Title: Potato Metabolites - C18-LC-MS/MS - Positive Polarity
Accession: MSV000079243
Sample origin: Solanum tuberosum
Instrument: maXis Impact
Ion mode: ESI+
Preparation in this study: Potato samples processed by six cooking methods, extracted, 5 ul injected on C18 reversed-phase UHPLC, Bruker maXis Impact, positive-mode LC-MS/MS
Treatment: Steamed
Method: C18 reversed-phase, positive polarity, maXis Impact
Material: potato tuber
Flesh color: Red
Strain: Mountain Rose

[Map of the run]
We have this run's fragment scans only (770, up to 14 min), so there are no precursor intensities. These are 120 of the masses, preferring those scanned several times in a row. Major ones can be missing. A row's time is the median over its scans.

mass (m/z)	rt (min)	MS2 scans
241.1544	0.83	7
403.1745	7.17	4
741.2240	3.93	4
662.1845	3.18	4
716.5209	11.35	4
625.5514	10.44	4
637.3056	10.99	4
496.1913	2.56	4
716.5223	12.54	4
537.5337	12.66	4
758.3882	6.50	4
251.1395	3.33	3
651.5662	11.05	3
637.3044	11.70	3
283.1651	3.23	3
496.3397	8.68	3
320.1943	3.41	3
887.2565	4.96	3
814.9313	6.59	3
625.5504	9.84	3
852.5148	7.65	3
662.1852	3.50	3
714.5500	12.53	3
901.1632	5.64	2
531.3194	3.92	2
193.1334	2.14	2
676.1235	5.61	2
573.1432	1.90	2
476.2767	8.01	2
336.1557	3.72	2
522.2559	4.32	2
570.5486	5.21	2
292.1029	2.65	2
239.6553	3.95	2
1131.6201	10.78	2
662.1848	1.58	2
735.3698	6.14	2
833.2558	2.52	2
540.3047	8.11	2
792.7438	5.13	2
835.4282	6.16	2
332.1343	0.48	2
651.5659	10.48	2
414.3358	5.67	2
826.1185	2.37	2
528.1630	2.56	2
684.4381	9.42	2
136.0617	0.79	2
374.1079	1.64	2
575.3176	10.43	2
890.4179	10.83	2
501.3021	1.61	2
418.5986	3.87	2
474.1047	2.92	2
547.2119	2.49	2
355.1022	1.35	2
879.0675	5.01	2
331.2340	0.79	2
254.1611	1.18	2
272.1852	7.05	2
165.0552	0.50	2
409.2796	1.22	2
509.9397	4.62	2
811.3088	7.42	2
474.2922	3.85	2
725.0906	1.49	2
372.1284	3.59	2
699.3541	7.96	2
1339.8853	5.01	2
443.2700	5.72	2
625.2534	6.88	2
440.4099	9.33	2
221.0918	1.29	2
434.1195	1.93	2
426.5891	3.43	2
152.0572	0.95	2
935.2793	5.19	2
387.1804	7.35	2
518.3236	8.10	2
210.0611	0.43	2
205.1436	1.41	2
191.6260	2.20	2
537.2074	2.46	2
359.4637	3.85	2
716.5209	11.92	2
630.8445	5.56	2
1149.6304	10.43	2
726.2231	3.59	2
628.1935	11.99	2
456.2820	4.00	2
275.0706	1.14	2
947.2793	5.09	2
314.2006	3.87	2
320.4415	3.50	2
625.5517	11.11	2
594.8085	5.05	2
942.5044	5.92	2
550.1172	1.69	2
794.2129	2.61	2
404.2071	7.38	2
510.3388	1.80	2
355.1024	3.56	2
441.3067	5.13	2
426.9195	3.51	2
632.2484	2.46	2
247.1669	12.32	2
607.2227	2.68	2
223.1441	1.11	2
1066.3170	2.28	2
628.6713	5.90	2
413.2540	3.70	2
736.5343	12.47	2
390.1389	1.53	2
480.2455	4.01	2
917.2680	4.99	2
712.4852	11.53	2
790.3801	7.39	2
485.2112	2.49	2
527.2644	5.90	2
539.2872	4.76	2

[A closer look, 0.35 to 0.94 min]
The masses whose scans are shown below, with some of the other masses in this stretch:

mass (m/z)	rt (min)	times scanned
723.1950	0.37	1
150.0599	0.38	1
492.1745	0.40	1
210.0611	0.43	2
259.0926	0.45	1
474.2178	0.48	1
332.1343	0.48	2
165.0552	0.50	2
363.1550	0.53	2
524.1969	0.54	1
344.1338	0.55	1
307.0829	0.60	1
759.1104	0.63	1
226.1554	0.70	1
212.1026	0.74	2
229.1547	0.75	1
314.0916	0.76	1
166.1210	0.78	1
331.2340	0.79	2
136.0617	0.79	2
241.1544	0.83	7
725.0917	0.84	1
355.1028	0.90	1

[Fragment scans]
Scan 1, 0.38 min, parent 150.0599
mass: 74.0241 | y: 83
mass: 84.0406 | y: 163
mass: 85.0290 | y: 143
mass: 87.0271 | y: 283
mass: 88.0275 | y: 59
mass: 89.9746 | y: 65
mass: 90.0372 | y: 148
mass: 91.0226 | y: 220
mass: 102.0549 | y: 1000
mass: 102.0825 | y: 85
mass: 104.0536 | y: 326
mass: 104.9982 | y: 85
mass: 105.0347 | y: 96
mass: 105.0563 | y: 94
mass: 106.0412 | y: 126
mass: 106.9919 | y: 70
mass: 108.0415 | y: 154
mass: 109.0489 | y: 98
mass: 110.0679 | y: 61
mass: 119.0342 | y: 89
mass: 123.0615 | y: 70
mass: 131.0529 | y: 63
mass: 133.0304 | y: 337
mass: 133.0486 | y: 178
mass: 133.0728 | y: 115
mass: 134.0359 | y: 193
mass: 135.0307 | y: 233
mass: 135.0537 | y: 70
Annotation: Mass differences fit CH2O2 to 104.0536. Small ions: 102.0549 C4H8NO2+, 74.0241 C2H4NO2+.

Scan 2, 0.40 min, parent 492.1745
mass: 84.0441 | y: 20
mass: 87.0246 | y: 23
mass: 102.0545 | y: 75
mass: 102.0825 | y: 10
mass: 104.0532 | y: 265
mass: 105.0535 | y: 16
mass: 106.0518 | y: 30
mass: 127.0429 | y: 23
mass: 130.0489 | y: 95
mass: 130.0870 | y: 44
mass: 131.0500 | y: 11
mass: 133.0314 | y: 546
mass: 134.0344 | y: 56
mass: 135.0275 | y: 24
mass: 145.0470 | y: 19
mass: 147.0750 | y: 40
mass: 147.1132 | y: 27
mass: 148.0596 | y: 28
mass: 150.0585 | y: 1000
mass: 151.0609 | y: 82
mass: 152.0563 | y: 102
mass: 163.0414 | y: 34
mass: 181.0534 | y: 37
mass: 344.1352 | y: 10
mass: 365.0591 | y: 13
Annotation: Small ions: 130.0489 C5H8NO3+, 102.0545 C4H8NO2+.

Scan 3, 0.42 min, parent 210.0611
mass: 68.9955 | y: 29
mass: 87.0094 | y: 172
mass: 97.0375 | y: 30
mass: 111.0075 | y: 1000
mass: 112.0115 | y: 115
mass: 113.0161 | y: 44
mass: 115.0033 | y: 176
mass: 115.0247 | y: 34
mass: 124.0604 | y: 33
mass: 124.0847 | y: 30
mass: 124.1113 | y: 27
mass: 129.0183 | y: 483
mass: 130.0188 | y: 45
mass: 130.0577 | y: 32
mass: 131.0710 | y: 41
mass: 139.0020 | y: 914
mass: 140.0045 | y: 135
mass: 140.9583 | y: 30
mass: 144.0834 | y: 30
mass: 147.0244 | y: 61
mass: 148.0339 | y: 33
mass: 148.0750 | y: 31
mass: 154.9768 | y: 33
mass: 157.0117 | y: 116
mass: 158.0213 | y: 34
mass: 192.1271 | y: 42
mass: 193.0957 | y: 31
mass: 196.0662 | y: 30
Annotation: [M+NH4]+ of C6H8O7, probably Citric acid, O=C(O)CC(O)(CC(=O)O)C(=O)O. Class: Carboxylic acids and derivatives.
Chance of each structure for C6H8O7 [M+NH4]+:
Citric acid, O=C(O)CC(O)(CC(=O)O)C(=O)O 0.78
other 0.22
Annotated peaks:
111.0075 = C5H3O3+
115.0033 = C4H3O4+
129.0183 = C5H5O4+

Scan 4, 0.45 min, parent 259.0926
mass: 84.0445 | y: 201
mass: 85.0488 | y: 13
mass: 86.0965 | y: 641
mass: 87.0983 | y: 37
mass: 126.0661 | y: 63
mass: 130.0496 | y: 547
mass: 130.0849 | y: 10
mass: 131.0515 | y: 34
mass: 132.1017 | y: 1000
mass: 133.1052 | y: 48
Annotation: Composition C10H15N2O6+; not identified further. Class: Carboxylic acids and derivatives.
Annotated peaks:
84.0445 = C4H6NO+
86.0965 = C5H12N+
130.0496 = C5H8NO3+

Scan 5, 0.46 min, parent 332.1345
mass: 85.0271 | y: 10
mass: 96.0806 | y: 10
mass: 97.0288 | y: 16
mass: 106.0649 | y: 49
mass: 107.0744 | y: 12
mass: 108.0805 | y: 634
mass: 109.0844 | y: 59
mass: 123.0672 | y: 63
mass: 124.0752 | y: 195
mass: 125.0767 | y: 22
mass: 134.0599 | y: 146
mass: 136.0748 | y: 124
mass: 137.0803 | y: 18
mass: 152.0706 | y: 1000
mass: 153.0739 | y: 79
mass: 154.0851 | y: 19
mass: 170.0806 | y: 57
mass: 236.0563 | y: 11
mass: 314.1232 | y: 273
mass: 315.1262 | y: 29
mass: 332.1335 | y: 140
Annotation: Tentatively Pyridoxine + O-Hex, Cc1ncc(COC2OC(CO)C(O)C(O)C2O)c(CO)c1O or a related isomer (C14H21NO8, [M+H]+). Class: Pyridines and derivatives.
Chance of each structure for C14H21NO8 [M+H]+:
Pyridoxine + O-Hex, Cc1ncc(COC2OC(CO)C(O)C(O)C2O)c(CO)c1O 0.24
Cc1ncc(COCC2OC(O)C(O)C(O)C2O)c(CO)c1O 0.06
Cc1ncc(COC2(CO)OC(CO)C(O)C2O)c(CO)c1O 0.04
other 0.66
Annotated peaks:
106.0649 = C7H8N+
108.0805 = C7H10N+
124.0752 = C7H10NO+
134.0599 = C8H8NO+
136.0748 = C8H10NO+
152.0706 = C8H10NO2+
170.0806 = C8H12NO3+
314.1232 = C14H20NO7+ (loss of H2O)
332.1335 = C14H22NO8+ precursor

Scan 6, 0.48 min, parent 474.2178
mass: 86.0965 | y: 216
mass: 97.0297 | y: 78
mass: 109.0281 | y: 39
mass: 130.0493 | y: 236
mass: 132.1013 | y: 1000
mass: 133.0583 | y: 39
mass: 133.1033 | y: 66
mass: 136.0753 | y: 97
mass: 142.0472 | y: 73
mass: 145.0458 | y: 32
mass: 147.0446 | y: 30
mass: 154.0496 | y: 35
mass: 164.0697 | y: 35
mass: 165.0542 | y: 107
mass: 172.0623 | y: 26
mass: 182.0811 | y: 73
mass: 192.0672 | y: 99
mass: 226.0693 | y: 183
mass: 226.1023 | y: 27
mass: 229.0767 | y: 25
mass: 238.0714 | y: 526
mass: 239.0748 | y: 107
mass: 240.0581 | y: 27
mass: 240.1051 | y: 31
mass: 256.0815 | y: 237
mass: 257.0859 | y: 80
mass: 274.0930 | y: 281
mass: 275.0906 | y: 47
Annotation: Small ions: 130.0493 C5H8NO3+, 86.0965 C5H12N+. Often a marker: 86.0965 (leucine or isoleucine immonium); isomers are possible.

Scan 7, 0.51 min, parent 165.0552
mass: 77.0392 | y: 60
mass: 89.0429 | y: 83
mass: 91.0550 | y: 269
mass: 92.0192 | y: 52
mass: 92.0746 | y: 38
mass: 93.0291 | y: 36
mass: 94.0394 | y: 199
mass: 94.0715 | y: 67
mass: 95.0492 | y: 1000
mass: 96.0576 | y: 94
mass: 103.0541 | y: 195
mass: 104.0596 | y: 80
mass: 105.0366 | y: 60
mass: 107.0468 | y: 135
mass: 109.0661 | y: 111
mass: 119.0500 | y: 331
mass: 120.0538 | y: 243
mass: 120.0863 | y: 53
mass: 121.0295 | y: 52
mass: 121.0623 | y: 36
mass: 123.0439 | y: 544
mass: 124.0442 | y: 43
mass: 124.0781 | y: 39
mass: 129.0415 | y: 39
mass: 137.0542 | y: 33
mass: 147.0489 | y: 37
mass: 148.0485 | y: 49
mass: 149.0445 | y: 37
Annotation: Composition C9H9O3+; not identified further. A better scan would help confirm this.
Annotated peaks:
77.0392 = C6H5+ (loss of C3H4O3)
91.0550 = C7H7+ (loss of C2H2O3)
95.0492 = C6H7O+ (loss of C3H2O2)
103.0541 = C8H7+ (loss of CH2O3)
119.0500 = C8H7O+ (loss of CH2O2)
123.0439 = C7H7O2+ (loss of C2H2O)

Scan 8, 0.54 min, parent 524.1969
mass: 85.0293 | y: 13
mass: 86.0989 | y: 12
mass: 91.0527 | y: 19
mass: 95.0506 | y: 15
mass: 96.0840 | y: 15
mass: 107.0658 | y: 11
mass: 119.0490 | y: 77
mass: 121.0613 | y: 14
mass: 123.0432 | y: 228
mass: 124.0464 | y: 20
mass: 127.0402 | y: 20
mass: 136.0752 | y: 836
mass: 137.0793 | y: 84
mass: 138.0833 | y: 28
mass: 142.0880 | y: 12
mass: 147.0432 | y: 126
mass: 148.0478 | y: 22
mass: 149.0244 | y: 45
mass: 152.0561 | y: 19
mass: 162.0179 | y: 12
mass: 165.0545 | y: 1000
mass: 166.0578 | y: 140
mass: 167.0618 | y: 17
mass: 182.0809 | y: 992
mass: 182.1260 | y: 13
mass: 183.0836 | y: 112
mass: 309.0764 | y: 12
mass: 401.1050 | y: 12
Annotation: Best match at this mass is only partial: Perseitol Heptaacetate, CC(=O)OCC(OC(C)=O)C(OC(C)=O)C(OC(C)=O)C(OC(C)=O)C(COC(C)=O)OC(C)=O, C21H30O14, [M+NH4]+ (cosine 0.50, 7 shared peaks).

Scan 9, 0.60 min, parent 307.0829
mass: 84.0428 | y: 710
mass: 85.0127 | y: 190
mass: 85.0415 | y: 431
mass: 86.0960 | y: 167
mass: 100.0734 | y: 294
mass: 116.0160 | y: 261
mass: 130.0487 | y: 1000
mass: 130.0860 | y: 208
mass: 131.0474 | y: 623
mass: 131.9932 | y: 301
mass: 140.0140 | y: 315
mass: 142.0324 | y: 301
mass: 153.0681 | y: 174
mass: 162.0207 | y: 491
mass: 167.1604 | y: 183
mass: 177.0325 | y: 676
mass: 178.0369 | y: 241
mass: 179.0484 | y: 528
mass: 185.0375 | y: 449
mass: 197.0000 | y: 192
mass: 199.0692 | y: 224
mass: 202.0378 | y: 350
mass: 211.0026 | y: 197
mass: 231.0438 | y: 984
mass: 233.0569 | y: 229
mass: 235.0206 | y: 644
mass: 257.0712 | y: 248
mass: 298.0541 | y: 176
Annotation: Small ions: 86.0960 C5H12N+. Often a marker: 86.0960 (leucine or isoleucine immonium); isomers are possible.

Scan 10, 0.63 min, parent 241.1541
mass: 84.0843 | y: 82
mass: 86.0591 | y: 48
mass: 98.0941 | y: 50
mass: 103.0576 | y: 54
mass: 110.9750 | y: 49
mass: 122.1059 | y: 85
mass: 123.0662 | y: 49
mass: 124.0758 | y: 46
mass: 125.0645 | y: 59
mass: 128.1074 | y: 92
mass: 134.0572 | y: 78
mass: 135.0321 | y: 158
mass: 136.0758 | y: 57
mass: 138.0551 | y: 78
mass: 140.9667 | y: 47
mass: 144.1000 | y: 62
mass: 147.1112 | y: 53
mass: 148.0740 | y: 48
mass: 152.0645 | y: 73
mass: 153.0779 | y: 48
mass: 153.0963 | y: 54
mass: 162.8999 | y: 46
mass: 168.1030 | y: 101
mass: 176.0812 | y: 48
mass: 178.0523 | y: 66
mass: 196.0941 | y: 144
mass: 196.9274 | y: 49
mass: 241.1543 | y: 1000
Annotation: Best ion formula, uncertain: C12H21N2O3+. A better scan would help confirm this.

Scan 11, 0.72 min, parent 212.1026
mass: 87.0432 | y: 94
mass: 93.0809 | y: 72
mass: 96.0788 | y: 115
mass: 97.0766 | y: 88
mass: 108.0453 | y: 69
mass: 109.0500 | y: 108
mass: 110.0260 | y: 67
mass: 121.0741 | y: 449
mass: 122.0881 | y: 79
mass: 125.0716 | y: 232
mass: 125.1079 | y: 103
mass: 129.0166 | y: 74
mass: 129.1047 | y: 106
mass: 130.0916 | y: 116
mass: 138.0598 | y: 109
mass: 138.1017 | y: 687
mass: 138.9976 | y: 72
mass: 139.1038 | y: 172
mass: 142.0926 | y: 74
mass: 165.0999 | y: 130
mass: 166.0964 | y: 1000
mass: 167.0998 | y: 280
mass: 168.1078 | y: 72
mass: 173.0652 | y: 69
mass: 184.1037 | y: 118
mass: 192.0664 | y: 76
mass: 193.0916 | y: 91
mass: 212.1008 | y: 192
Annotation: Likely formula C9H13N3O3 ([M+H]+, ion C9H14N3O3+). Class: Carboxylic acids and derivatives.
Annotated peaks:
87.0432 = C4H7O2+
97.0766 = C5H9N2+
125.0716 = C6H9N2O+ (loss of C3H5NO2)
125.1079 = C7H13N2+ (loss of C2HNO3)
138.1017 = C7H12N3+ (loss of C2H2O3)
166.0964 = C8H12N3O+ (loss of CH2O2)
212.1008 = C9H14N3O3+ precursor

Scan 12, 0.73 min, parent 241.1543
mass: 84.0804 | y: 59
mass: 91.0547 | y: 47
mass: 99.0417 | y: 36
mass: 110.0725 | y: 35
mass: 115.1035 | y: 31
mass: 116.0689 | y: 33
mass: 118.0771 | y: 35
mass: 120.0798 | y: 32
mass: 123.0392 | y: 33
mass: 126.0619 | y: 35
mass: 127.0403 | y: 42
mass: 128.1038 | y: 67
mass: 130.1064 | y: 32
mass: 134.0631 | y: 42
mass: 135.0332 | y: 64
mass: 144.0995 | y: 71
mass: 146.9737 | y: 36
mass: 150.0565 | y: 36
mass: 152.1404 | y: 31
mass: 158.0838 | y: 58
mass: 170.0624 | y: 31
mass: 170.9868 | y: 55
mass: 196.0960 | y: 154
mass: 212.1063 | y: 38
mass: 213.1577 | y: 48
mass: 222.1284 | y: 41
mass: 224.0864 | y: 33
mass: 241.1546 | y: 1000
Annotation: Best ion formula, uncertain: C12H21N2O3+.

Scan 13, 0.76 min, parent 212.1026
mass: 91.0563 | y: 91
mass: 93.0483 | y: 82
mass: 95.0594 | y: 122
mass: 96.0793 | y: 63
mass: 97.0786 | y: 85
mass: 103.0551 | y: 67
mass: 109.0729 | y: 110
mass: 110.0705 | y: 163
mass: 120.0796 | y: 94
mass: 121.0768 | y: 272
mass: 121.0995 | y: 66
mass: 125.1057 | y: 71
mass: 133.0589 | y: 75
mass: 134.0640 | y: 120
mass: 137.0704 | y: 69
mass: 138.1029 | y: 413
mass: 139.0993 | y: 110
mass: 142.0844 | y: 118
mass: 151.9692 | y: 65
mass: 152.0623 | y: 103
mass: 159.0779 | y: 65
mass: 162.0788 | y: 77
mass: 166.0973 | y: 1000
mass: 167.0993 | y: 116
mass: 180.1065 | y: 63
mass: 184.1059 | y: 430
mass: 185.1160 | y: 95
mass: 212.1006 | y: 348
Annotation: Likely formula C9H13N3O3 ([M+H]+, ion C9H14N3O3+). Class: Carboxylic acids and derivatives.
Annotated peaks:
95.0594 = C5H7N2+
103.0551 = C8H7+
110.0705 = C5H8N3+
121.0768 = C7H9N2+ (loss of C2H5NO3)
137.0704 = C7H9N2O+ (loss of C2H5NO2)
138.1029 = C7H12N3+ (loss of C2H2O3)
166.0973 = C8H12N3O+ (loss of CH2O2)
212.1006 = C9H14N3O3+ precursor

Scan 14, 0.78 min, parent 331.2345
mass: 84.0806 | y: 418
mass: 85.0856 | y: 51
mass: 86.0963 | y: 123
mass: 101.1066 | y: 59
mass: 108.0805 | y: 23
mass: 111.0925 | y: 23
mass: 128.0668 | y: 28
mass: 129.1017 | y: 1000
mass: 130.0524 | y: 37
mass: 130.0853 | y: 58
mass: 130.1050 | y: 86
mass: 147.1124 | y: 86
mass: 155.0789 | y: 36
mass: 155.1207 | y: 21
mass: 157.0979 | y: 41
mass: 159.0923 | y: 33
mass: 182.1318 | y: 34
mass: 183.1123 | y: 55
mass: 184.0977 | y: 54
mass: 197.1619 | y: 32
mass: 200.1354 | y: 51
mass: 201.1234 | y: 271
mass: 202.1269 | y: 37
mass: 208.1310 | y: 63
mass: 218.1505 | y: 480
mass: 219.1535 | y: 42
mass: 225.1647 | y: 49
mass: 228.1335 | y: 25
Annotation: Tentatively Lys-Leu-Ala, CC(C)CC(NC(=O)C(N)CCCCN)C(=O)NC(C)C(=O)O or a related isomer (C15H30N4O4, [M+H]+).
Annotated peaks:
84.0806 = C5H10N+
86.0963 = C5H12N+
101.1066 = C5H13N2+
130.0853 = C6H12NO2+
147.1124 = C6H15N2O2+
157.0979 = C7H13N2O2+
183.1123 = C9H15N2O2+
201.1234 = C9H17N2O3+
218.1505 = C9H20N3O3+

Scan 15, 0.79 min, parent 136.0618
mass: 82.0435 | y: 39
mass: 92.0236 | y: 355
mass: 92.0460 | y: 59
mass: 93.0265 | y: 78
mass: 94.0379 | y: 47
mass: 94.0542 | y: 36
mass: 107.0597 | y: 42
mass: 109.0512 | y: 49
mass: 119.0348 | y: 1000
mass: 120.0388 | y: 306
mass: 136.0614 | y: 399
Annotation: Composition C5H6N5+; not identified further. Class: Imidazopyrimidines. A better scan would help confirm this.
Annotated peaks:
92.0236 = C4H2N3+ (loss of CH4N2)
109.0512 = C4H5N4+ (loss of HCN)
119.0348 = C5H3N4+ (loss of NH3)
136.0614 = C5H6N5+ precursor

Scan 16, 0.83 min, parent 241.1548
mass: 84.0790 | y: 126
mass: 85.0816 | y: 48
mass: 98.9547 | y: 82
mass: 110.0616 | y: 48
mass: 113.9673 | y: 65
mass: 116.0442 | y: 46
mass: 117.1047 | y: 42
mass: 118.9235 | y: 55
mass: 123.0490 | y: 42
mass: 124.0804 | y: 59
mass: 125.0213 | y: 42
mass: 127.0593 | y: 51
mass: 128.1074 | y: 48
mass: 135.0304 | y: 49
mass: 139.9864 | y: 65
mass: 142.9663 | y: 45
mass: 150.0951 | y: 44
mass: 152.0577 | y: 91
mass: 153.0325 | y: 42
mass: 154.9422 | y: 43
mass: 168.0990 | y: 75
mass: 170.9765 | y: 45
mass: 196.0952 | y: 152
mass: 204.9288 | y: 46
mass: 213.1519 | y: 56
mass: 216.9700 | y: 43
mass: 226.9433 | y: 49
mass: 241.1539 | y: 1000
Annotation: Best ion formula, uncertain: C12H21N2O3+. A better scan would help confirm this.

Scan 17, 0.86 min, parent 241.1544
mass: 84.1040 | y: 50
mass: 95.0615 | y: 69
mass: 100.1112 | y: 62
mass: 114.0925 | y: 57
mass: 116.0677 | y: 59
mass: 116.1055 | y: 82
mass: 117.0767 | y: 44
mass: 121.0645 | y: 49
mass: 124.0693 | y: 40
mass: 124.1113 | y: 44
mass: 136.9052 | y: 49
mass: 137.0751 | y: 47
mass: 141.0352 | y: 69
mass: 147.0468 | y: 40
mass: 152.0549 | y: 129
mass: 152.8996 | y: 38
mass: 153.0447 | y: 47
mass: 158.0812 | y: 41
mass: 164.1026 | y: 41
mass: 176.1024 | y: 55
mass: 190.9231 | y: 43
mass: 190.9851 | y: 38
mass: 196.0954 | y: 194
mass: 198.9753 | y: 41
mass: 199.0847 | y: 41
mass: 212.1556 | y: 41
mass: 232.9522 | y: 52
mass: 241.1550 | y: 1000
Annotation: Best ion formula, uncertain: C12H21N2O3+. A better scan would help confirm this.

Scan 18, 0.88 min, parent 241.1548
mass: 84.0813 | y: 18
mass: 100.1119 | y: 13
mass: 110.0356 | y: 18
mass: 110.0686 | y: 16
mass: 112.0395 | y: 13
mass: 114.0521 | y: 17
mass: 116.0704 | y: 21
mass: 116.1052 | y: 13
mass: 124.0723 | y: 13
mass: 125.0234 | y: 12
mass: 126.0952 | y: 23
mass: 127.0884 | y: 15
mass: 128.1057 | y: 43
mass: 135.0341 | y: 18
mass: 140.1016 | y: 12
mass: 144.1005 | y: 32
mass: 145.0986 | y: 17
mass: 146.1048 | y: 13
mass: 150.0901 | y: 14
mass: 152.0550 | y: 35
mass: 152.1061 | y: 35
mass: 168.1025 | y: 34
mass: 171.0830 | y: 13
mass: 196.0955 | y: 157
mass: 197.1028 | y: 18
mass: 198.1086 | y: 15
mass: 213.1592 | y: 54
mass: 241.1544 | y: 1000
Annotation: Best ion formula, uncertain: C12H21N2O3+.
Annotated peaks:
84.0813 = C5H10N+
100.1119 = C6H14N+
110.0356 = C6H6O2+•
112.0395 = C5H6NO2+
116.0704 = C5H10NO2+
125.0234 = C6H5O3+
152.1061 = C9H14NO+ (loss of C3H7NO2)
168.1025 = C9H14NO2+ (loss of C3H7NO)
196.0955 = C10H14NO3+ (loss of C2H7N)
213.1592 = C11H21N2O2+ (loss of CO)
241.1544 = C12H21N2O3+ precursor

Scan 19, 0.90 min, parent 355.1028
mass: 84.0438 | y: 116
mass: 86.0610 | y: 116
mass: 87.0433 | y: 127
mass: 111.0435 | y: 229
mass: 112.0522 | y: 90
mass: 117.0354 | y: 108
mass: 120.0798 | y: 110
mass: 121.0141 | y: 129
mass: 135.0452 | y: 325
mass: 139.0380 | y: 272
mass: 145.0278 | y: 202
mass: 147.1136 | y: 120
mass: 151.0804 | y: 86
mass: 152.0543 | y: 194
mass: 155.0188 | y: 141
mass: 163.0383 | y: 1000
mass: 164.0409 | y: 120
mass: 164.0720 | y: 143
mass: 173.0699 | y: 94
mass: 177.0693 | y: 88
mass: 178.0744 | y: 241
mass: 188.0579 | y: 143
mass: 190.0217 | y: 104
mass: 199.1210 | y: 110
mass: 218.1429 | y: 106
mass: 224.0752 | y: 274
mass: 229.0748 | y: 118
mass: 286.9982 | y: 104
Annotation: Small ions: 87.0433 C4H7O2+, 84.0438 C4H6NO+.

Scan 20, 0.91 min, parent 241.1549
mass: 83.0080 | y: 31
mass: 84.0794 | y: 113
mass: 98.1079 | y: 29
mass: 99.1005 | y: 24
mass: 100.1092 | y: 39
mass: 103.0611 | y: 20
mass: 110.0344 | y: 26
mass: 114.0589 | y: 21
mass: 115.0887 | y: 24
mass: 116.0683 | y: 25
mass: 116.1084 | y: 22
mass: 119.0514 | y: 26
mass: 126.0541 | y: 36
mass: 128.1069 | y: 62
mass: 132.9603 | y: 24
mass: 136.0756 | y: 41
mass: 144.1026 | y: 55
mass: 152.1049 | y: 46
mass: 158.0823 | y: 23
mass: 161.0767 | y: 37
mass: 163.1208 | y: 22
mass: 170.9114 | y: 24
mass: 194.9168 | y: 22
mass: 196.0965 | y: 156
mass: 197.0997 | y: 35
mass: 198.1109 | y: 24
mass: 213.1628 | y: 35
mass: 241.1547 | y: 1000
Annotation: Best ion formula, uncertain: C12H21N2O3+.

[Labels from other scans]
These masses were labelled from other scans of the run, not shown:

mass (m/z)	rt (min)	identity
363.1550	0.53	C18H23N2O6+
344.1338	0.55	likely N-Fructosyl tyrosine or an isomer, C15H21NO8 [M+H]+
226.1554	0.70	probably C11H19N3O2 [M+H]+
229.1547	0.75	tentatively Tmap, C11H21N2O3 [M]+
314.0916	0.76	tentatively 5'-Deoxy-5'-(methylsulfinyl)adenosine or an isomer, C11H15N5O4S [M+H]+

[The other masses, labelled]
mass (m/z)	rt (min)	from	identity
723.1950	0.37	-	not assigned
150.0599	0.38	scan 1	not assigned
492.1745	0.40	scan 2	not assigned
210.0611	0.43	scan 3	likely Citric acid, C6H8O7 [M+NH4]+
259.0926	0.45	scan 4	C10H15N2O6+
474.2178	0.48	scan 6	not assigned
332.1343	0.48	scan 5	tentatively Pyridoxine + O-Hex or an isomer, C14H21NO8 [M+H]+
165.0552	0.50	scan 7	probably C9H9O3+
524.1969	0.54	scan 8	not assigned
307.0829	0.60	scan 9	not assigned
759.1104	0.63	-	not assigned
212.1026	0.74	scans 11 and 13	probably C9H13N3O3 [M+H]+
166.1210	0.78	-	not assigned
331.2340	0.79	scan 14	tentatively Lys-Leu-Ala or an isomer, C15H30N4O4 [M+H]+
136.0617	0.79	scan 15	probably C5H6N5+
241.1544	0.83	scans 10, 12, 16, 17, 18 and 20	tentatively C12H21N2O3+
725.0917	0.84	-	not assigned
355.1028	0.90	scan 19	not assigned